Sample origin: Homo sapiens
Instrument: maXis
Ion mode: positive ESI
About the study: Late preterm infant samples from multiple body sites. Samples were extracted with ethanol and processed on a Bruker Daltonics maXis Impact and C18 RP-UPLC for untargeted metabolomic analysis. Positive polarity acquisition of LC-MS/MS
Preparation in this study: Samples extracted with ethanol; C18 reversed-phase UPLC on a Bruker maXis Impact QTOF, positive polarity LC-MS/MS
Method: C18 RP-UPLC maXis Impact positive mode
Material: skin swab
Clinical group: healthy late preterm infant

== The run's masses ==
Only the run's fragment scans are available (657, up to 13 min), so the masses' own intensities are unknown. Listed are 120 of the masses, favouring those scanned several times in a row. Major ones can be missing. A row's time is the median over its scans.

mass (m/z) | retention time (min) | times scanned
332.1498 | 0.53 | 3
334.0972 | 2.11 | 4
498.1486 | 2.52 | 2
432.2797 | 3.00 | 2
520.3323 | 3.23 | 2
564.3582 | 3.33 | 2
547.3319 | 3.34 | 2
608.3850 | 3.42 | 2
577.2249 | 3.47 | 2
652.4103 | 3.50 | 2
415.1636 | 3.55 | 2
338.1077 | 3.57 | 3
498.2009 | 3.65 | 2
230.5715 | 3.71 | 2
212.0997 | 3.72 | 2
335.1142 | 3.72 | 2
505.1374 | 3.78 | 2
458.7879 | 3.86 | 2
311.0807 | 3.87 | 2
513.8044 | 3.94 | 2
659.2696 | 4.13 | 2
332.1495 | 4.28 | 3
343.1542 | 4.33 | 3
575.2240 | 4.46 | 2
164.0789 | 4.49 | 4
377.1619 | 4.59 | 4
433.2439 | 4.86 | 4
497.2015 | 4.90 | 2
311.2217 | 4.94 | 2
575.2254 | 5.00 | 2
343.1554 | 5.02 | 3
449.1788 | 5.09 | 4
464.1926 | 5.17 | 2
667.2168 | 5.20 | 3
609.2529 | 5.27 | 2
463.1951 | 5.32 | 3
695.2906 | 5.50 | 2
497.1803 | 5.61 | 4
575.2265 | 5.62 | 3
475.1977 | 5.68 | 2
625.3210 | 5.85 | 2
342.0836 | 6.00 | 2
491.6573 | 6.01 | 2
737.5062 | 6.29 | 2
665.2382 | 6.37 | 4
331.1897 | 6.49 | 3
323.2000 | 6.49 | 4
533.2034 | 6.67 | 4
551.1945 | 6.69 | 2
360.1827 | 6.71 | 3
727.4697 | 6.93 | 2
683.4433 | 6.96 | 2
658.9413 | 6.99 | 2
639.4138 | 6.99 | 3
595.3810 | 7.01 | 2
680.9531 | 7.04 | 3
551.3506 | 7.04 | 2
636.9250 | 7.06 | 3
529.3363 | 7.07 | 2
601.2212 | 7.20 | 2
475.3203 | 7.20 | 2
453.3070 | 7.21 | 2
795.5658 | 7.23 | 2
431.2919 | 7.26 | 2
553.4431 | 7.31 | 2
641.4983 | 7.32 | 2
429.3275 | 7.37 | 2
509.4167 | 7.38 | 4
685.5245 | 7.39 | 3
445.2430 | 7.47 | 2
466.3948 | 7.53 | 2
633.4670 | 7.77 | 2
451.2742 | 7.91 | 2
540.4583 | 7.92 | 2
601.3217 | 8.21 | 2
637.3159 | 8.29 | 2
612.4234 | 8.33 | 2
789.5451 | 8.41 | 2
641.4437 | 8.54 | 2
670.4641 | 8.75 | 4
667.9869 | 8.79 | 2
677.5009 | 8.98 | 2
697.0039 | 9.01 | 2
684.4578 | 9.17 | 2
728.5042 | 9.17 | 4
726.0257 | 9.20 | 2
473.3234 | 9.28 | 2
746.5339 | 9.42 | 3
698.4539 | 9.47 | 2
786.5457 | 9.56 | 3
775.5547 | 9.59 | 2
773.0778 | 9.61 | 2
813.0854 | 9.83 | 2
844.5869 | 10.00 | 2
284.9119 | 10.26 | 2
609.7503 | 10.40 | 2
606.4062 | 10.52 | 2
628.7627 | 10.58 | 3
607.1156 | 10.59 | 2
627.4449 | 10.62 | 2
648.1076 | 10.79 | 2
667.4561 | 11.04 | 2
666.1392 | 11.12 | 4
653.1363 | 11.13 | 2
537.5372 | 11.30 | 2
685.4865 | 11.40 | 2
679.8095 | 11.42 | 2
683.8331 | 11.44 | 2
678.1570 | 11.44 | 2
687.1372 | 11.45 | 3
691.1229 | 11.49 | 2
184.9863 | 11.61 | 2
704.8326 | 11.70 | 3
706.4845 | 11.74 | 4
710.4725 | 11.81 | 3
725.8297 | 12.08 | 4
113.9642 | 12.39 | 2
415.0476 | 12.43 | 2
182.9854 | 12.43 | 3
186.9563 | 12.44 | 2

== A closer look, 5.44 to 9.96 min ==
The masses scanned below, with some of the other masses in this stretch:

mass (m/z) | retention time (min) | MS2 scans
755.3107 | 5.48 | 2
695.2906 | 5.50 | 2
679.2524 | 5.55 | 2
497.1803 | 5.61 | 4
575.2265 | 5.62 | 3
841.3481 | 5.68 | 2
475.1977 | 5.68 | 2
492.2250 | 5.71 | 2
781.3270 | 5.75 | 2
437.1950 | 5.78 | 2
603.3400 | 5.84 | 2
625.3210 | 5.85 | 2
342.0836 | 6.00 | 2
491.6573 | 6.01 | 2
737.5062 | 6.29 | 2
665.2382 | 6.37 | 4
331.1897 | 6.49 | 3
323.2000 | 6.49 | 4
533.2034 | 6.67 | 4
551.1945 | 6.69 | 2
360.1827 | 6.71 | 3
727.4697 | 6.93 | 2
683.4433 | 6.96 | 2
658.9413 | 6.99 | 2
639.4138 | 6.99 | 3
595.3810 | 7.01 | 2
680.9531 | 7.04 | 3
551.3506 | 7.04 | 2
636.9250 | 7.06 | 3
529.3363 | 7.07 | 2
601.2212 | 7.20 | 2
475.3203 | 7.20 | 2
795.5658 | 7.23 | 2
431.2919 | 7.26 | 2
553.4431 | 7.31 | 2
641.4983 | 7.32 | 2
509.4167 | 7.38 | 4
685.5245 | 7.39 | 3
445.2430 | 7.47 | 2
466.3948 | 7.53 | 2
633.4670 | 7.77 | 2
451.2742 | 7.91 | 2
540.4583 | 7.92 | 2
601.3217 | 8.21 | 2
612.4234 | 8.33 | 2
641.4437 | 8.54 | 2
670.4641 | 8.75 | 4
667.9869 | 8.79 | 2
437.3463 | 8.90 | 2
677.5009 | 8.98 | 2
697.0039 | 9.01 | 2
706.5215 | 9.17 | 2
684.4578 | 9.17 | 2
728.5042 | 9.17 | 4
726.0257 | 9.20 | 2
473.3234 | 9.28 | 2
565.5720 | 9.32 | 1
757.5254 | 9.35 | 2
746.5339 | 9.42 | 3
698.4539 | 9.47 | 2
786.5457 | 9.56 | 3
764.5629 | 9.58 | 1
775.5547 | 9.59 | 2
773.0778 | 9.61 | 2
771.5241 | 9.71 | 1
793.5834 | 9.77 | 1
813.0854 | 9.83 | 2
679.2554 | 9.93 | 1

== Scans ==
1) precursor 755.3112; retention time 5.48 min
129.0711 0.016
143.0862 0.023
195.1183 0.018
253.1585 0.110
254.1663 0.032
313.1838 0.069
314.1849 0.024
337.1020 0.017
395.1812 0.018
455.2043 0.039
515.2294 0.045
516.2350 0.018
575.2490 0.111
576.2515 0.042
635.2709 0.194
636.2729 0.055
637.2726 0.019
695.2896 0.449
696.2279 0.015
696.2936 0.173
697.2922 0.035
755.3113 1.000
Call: Best ion formula, uncertain: C34H52NaO17+. Confidence 0.67.
Peak assignments:
m/z 143.0862 C11H11+
m/z 195.1183 C15H15+
m/z 455.2043 C24H32NaO7+
m/z 575.2490 C28H40NaO11+ (C6H12O6 lost)
m/z 695.2896 C32H48NaO15+ (C2H4O2 lost)

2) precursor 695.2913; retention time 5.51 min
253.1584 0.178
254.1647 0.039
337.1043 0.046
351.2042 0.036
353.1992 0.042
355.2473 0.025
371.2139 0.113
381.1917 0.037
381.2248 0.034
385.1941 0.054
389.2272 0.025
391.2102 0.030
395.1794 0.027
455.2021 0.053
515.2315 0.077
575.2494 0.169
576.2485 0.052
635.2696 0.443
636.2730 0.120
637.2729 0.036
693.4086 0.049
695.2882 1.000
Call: Likely formula C32H48O15 ([M+Na]+, ion C32H48NaO15+). A better scan would help confirm this. Confidence 0.72.
Peak assignments:
m/z 351.2042 C16H31O8+
m/z 353.1992 C19H29O6+
m/z 389.2272 C21H34NaO5+
m/z 395.1794 C22H28NaO5+
m/z 455.2021 C24H32NaO7+
m/z 635.2696 C30H44NaO13+ (C2H4O2 lost)
m/z 695.2882 C32H48NaO15+ precursor

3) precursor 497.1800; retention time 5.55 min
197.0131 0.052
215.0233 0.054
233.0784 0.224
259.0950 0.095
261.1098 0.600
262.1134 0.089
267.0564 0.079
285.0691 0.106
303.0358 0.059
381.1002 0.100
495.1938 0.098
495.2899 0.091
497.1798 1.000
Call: Likely formula C25H30O9 ([M+Na]+, ion C25H30NaO9+). Confidence 0.86. Class: Benzene and substituted derivatives. A better scan would help confirm this.
Peak assignments:
m/z 233.0784 C11H14NaO4+
m/z 497.1798 C25H30NaO9+ precursor

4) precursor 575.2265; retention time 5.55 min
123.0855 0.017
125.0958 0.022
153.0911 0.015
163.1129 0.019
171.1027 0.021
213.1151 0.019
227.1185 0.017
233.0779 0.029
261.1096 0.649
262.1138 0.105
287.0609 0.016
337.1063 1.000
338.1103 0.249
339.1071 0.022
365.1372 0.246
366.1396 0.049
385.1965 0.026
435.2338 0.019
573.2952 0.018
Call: Best ion formula, uncertain: C31H36NaO9+. Confidence 0.60.

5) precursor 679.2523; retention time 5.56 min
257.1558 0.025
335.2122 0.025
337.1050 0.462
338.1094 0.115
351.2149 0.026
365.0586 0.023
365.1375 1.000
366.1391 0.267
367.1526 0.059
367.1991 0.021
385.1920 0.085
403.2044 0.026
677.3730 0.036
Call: Formula candidates: C40H39O10+ 0.16. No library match.

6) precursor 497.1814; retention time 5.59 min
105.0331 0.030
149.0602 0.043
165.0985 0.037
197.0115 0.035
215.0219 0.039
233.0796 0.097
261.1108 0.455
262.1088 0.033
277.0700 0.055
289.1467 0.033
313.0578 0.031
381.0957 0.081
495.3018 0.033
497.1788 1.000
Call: Likely formula C25H30O9 ([M+Na]+, ion C25H30NaO9+). Confidence 0.86. Class: Benzene and substituted derivatives. A better scan would help confirm this.
Peak assignments:
m/z 149.0602 C9H9O2+
m/z 289.1467 C17H21O4+
m/z 313.0578 C13H13O9+ (C12H17Na lost)
m/z 381.0957 C19H18NaO7+ (C6H12O2 lost)
m/z 497.1788 C25H30NaO9+ precursor

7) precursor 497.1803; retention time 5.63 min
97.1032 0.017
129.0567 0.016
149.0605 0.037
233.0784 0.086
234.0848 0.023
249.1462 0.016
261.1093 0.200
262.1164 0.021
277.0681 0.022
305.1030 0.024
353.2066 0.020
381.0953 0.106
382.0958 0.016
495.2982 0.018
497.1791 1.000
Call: Likely formula C25H30O9 ([M+Na]+, ion C25H30NaO9+). Confidence 0.86. Class: Benzene and substituted derivatives. A better scan would help confirm this.
Peak assignments:
m/z 97.1032 C7H13+
m/z 129.0567 C6H9O3+
m/z 149.0605 C9H9O2+
m/z 233.0784 C11H14NaO4+
m/z 261.1093 C13H18NaO4+
m/z 381.0953 C19H18NaO7+ (C6H12O2 lost)
m/z 497.1791 C25H30NaO9+ precursor

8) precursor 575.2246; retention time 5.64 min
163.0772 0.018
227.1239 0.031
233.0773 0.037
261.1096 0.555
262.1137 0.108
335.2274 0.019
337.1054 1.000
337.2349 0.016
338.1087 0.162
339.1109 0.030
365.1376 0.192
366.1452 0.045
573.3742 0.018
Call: Best ion formula, uncertain: C31H36NaO9+. Confidence 0.60.

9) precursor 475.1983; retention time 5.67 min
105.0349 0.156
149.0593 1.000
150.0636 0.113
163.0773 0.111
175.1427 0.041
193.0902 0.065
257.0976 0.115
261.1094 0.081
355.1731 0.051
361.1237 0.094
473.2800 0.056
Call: Appears at about the same time as scan 3, and the two masses fit one molecule, C25H30O9, as [M+Na]+ there and [M+H]+ here. So this ion is probably C25H31O9+.
Peak assignments:
m/z 105.0349 C7H5O+
m/z 149.0593 C9H9O2+
m/z 163.0773 C10H11O2+
m/z 257.0976 C19H13O+
m/z 355.1731 C18H27O7+ (C7H4O2 lost)

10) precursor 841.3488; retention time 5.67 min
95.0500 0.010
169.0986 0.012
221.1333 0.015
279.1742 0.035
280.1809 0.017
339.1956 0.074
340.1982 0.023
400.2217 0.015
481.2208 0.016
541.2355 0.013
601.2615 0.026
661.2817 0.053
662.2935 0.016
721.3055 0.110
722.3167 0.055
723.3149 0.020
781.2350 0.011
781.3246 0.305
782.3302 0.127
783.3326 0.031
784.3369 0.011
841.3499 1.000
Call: Losses from the precursor: C2H4O2 to 781.3246, C6H12O6 to 661.2817. No confident formula. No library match.

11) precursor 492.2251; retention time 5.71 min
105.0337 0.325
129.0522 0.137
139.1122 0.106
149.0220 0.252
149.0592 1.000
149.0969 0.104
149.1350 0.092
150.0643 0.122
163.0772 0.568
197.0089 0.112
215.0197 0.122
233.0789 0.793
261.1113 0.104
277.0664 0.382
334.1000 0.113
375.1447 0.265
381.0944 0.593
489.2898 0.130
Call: Likely formula C25H30O9 ([M+NH4]+, ion C25H34NO9+). Confidence 0.83. Class: Benzene and substituted derivatives. Another ion of the same compound would help confirm this.
Peak assignments:
m/z 105.0337 C7H5O+
m/z 139.1122 C9H15O+
m/z 149.0220 C8H5O3+
m/z 149.0592 C9H9O2+
m/z 149.0969 C10H13O+
m/z 163.0772 C10H11O2+
m/z 197.0089 C8H5O6+
m/z 215.0197 C8H7O7+
m/z 233.0789 C13H13O4+
m/z 261.1113 C15H17O4+
m/z 375.1447 C20H23O7+ (C5H11NO2 lost)

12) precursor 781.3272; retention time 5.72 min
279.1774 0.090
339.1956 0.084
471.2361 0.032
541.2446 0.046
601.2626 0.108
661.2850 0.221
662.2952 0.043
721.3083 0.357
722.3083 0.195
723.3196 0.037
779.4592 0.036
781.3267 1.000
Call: Likely formula C36H54O17 ([M+Na]+, ion C36H54NaO17+). A better scan would help confirm this. Confidence 0.77.
Peak assignments:
m/z 601.2626 C30H42NaO11+ (C6H12O6 lost)
m/z 781.3267 C36H54NaO17+ precursor

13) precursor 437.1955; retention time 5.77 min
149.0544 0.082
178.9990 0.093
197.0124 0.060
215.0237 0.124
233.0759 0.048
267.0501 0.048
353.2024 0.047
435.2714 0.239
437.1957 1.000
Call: Best ion formula, uncertain: C24H30NaO6+. A better scan would help confirm this.

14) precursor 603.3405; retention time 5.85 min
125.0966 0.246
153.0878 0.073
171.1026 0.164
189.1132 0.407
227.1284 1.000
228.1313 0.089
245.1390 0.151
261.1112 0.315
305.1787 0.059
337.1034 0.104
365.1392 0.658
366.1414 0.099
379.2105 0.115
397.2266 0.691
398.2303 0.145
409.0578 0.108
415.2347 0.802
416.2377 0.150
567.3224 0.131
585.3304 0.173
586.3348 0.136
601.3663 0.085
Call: Best ion formula, uncertain: C30H51O12+.
Peak assignments:
m/z 125.0966 C8H13O+
m/z 171.1026 C9H15O3+
m/z 189.1132 C9H17O4+
m/z 227.1284 C12H19O4+
m/z 245.1390 C12H21O5+
m/z 261.1112 C15H17O4+
m/z 305.1787 C18H25O4+
m/z 379.2105 C21H31O6+
m/z 397.2266 C21H33O7+
m/z 415.2347 C21H35O8+ (C9H16O4 lost)
m/z 567.3224 C30H47O10+ (2 H2O lost)
m/z 585.3304 C30H49O11+ (H2O lost)

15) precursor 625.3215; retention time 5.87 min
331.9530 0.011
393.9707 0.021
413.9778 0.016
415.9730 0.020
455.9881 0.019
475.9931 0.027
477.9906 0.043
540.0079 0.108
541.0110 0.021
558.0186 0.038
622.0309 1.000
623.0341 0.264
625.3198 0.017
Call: Best ion formula, uncertain: C30H50NaO12+. A better scan would help confirm this. Much of the strong signal is not assigned to this ion.

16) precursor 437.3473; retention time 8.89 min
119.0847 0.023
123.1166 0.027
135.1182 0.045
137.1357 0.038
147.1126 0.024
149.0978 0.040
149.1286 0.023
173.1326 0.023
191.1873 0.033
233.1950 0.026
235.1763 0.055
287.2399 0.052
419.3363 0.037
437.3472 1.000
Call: Ion formula C30H45O2+; adduct and structure open. Confidence 0.96. Class: Prenol lipids. A better scan would help confirm this.
Candidates for C30H44O2 [M+H]+, with the chance of each:
8% CC1CCC2(C)CCC3(C)C(=CC(=O)C4C5(C)C=CC(=O)C(C)(C)C5CCC43C)C2C1C (in silico)
8% CC1(C)CCC2(C)CCC3(C)C(=CC(=O)C4C5(C)C=CC(=O)C(C)(C)C5CCC43C)C2C1 (in silico)
84% none of these
Peak assignments:
m/z 119.0847 C9H11+
m/z 123.1166 C9H15+
m/z 135.1182 C10H15+
m/z 149.0978 C10H13O+
m/z 173.1326 C13H17+
m/z 287.2399 C20H31O+ (C10H14O lost)
m/z 419.3363 C30H43O+ (H2O lost)
m/z 437.3472 C30H45O2+ precursor

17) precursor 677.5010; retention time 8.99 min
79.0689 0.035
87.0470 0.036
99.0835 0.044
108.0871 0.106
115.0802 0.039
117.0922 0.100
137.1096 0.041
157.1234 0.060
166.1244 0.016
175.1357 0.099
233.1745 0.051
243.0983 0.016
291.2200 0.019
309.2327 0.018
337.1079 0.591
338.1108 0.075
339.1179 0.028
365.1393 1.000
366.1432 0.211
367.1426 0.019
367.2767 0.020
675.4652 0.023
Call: Best ion formula, uncertain: C37H70N2NaO7+. A better scan would help confirm this.

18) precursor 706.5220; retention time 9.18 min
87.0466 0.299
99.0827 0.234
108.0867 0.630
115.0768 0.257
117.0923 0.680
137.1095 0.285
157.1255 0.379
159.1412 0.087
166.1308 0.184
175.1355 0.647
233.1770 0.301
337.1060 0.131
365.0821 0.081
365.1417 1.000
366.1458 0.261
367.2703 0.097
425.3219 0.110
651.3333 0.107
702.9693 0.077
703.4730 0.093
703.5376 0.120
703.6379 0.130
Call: Best ion formula, uncertain: C41H73NO6P+. Another ion of the same compound would help confirm this.

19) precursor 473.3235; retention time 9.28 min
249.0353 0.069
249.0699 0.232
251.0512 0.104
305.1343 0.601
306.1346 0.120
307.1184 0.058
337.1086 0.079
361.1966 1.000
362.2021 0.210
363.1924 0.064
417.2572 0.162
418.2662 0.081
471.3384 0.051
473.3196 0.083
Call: Best ion formula, uncertain: C29H46O3P+. A better scan would help confirm this. Confidence 0.75.
Candidates for C29H45O3P [M+H]+, with the chance of each:
18% CC(C)(C)c1ccc(OP(C)(=O)Oc2ccc(C(C)(C)C)cc2C(C)(C)C)c(C(C)(C)C)c1
10% bis(2,4-ditert-butylphenyl) methyl phosphite, COP(Oc1ccc(C(C)(C)C)cc1C(C)(C)C)Oc1ccc(C(C)(C)C)cc1C(C)(C)C
8% Cc1cc(C(C)(C)C)c(OP(O)Oc2ccc(C(C)(C)C)cc2C(C)(C)C)c(C(C)(C)C)c1
64% none of these
Peak assignments:
m/z 305.1343 C17H22O3P+ (C12H24 lost)
m/z 361.1966 C21H30O3P+ (C8H16 lost)
m/z 417.2572 C25H38O3P+ (C4H8 lost)
m/z 473.3196 C29H46O3P+ precursor

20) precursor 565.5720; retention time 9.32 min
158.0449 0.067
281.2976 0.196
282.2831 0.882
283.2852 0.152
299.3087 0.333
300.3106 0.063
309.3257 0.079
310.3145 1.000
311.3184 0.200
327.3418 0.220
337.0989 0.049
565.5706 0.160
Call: [M+H]+ of C36H72N2O2; a weak lead is N-[2-(hexadecanoylamino)ethyl]octadecanamide, CCCCCCCCCCCCCCCCCC(=O)NCCNC(=O)CCCCCCCCCCCCCCC or something close to it. A better scan would help confirm this. Confidence 0.67.
Peak assignments:
m/z 281.2976 C18H37N2+
m/z 299.3087 C18H39N2O+
m/z 309.3257 C20H41N2+
m/z 310.3145 C20H40NO+
m/z 565.5706 C36H73N2O2+ precursor

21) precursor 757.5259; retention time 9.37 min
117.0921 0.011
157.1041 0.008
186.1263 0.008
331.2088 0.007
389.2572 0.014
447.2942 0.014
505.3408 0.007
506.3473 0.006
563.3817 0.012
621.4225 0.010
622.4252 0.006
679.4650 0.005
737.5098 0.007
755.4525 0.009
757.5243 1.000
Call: Best ion formula, uncertain: C42H75N2NaO6P+. Another ion of the same compound would help confirm this.

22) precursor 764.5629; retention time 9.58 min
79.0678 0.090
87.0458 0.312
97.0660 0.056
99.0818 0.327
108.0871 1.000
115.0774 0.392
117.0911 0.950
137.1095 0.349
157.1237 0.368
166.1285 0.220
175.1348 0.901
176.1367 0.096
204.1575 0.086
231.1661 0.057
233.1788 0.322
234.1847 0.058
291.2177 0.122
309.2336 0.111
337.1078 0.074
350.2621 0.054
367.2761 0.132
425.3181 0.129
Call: Best ion formula, uncertain: C44H79NO7P+. A better scan would help confirm this. Confidence 0.65.
Peak assignments:
m/z 87.0458 C4H7O2+
m/z 97.0660 C6H9O+
m/z 99.0818 C6H11O+
m/z 115.0774 C6H11O2+
m/z 117.0911 C6H13O2+
m/z 157.1237 C9H17O2+
m/z 175.1348 C9H19O3+
m/z 204.1575 C10H22NO3+
m/z 425.3181 C25H46O3P+

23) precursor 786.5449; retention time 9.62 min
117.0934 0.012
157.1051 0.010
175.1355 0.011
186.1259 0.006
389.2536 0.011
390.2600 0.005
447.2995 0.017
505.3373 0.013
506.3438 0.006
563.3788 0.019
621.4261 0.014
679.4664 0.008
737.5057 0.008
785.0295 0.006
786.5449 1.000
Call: Best ion formula, uncertain: C44H78NNaO7P+. Another ion of the same compound would help confirm this.

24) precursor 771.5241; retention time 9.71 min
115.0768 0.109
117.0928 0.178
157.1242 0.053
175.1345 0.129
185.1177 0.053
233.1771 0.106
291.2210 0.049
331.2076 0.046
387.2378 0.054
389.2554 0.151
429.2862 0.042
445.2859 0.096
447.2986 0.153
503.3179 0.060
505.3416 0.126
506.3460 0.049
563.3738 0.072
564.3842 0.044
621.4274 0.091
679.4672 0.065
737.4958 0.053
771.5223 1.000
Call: Small ions: 157.1242 C9H17O2+, 117.0928 C6H13O2+. No confident formula. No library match.

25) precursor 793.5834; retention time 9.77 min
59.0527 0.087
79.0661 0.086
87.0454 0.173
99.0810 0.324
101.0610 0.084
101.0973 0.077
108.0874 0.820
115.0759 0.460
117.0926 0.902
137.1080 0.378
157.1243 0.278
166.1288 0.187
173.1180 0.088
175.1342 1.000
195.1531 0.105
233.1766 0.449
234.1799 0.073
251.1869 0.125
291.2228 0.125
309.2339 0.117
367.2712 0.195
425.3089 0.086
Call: Small ions: 157.1243 C9H17O2+, 87.0454 C4H7O2+. No confident formula. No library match.

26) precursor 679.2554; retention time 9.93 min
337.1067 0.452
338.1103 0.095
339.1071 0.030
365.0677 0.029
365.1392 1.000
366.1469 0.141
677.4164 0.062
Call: Formula candidates: C40H39O10+ 0.12. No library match.

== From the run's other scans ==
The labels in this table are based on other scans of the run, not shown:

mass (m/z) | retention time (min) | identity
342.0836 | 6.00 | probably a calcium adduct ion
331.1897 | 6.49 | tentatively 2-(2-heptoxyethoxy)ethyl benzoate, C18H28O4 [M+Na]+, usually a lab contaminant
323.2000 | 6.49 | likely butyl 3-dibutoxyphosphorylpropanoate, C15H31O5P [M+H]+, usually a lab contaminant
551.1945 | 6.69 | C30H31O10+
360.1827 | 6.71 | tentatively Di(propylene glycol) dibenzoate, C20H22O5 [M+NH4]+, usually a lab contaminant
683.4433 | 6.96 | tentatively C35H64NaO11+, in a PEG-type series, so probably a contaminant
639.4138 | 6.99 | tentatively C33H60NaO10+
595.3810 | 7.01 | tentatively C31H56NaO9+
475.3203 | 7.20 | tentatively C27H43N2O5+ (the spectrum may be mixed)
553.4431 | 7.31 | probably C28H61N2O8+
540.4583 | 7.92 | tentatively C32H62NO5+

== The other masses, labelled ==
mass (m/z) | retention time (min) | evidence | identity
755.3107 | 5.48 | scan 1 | tentatively C34H52NaO17+
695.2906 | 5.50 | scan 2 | probably C32H48O15 [M+Na]+
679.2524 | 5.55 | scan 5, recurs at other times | not assigned (perhaps background, or a peak's tail)
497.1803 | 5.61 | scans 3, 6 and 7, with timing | probably [M+Na]+ of the molecule that gives 475.1977 (C25H30O9)
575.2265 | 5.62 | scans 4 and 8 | tentatively C31H36NaO9+
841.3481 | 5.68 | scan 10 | not assigned
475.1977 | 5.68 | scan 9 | probably C25H30O9 [M+H]+
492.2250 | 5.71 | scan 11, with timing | probably [M+NH4]+ of the molecule that gives 475.1977 (C25H30O9)
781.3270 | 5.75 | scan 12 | probably C36H54O17 [M+Na]+
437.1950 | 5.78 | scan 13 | tentatively C24H30NaO6+
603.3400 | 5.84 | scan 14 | tentatively C30H51O12+
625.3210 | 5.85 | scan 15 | tentatively C30H50NaO12+ (the spectrum may be mixed)
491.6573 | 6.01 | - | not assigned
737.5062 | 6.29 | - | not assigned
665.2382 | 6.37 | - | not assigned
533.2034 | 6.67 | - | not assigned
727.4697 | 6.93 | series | likely an ethoxylated polymer, one of a series with steps of C2H4O
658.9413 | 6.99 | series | likely an ethoxylated polymer, one of a series with steps of C2H4O
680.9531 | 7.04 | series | likely an ethoxylated polymer, one of a series with steps of C2H4O
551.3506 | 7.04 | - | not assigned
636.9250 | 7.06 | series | likely an ethoxylated polymer, one of a series with steps of C2H4O
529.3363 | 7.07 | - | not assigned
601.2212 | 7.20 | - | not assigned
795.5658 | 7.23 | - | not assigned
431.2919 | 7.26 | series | likely an ethoxylated polymer, one of a series with steps of C2H4O
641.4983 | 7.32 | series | likely an ethoxylated polymer, one of a series with steps of C2H4O
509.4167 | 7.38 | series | likely an ethoxylated polymer, one of a series with steps of C2H4O
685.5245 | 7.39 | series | likely an ethoxylated polymer, one of a series with steps of C2H4O
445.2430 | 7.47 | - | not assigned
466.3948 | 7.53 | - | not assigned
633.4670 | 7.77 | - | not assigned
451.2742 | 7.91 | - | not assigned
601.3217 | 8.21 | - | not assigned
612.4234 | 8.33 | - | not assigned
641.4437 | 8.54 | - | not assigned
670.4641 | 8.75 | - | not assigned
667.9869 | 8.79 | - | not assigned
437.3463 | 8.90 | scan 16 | probably C30H45O2+
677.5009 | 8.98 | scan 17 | tentatively C37H70N2NaO7+
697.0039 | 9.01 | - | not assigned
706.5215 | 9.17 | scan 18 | tentatively C41H73NO6P+
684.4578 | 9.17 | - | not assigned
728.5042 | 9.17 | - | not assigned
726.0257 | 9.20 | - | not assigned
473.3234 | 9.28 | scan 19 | tentatively C29H46O3P+
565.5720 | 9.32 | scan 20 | tentatively N-[2-(hexadecanoylamino)ethyl]octadecanamide or an isomer, C36H72N2O2 [M+H]+, usually a lab contaminant
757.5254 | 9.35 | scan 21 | tentatively C42H75N2NaO6P+
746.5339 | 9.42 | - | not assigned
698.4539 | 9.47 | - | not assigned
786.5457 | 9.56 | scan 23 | tentatively C44H78NNaO7P+
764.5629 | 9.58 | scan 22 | tentatively C44H79NO7P+
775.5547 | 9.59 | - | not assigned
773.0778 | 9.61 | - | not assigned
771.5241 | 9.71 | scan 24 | not assigned
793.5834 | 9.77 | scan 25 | not assigned
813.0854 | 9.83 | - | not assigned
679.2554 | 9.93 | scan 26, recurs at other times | not assigned (perhaps background, or a peak's tail)

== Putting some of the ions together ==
- At 5.68 min, 3 masses probably come from one molecule, C25H30O9: 475.1977 [M+H]+, 497.1803 [M+Na]+ and 492.2250 [M+NH4]+.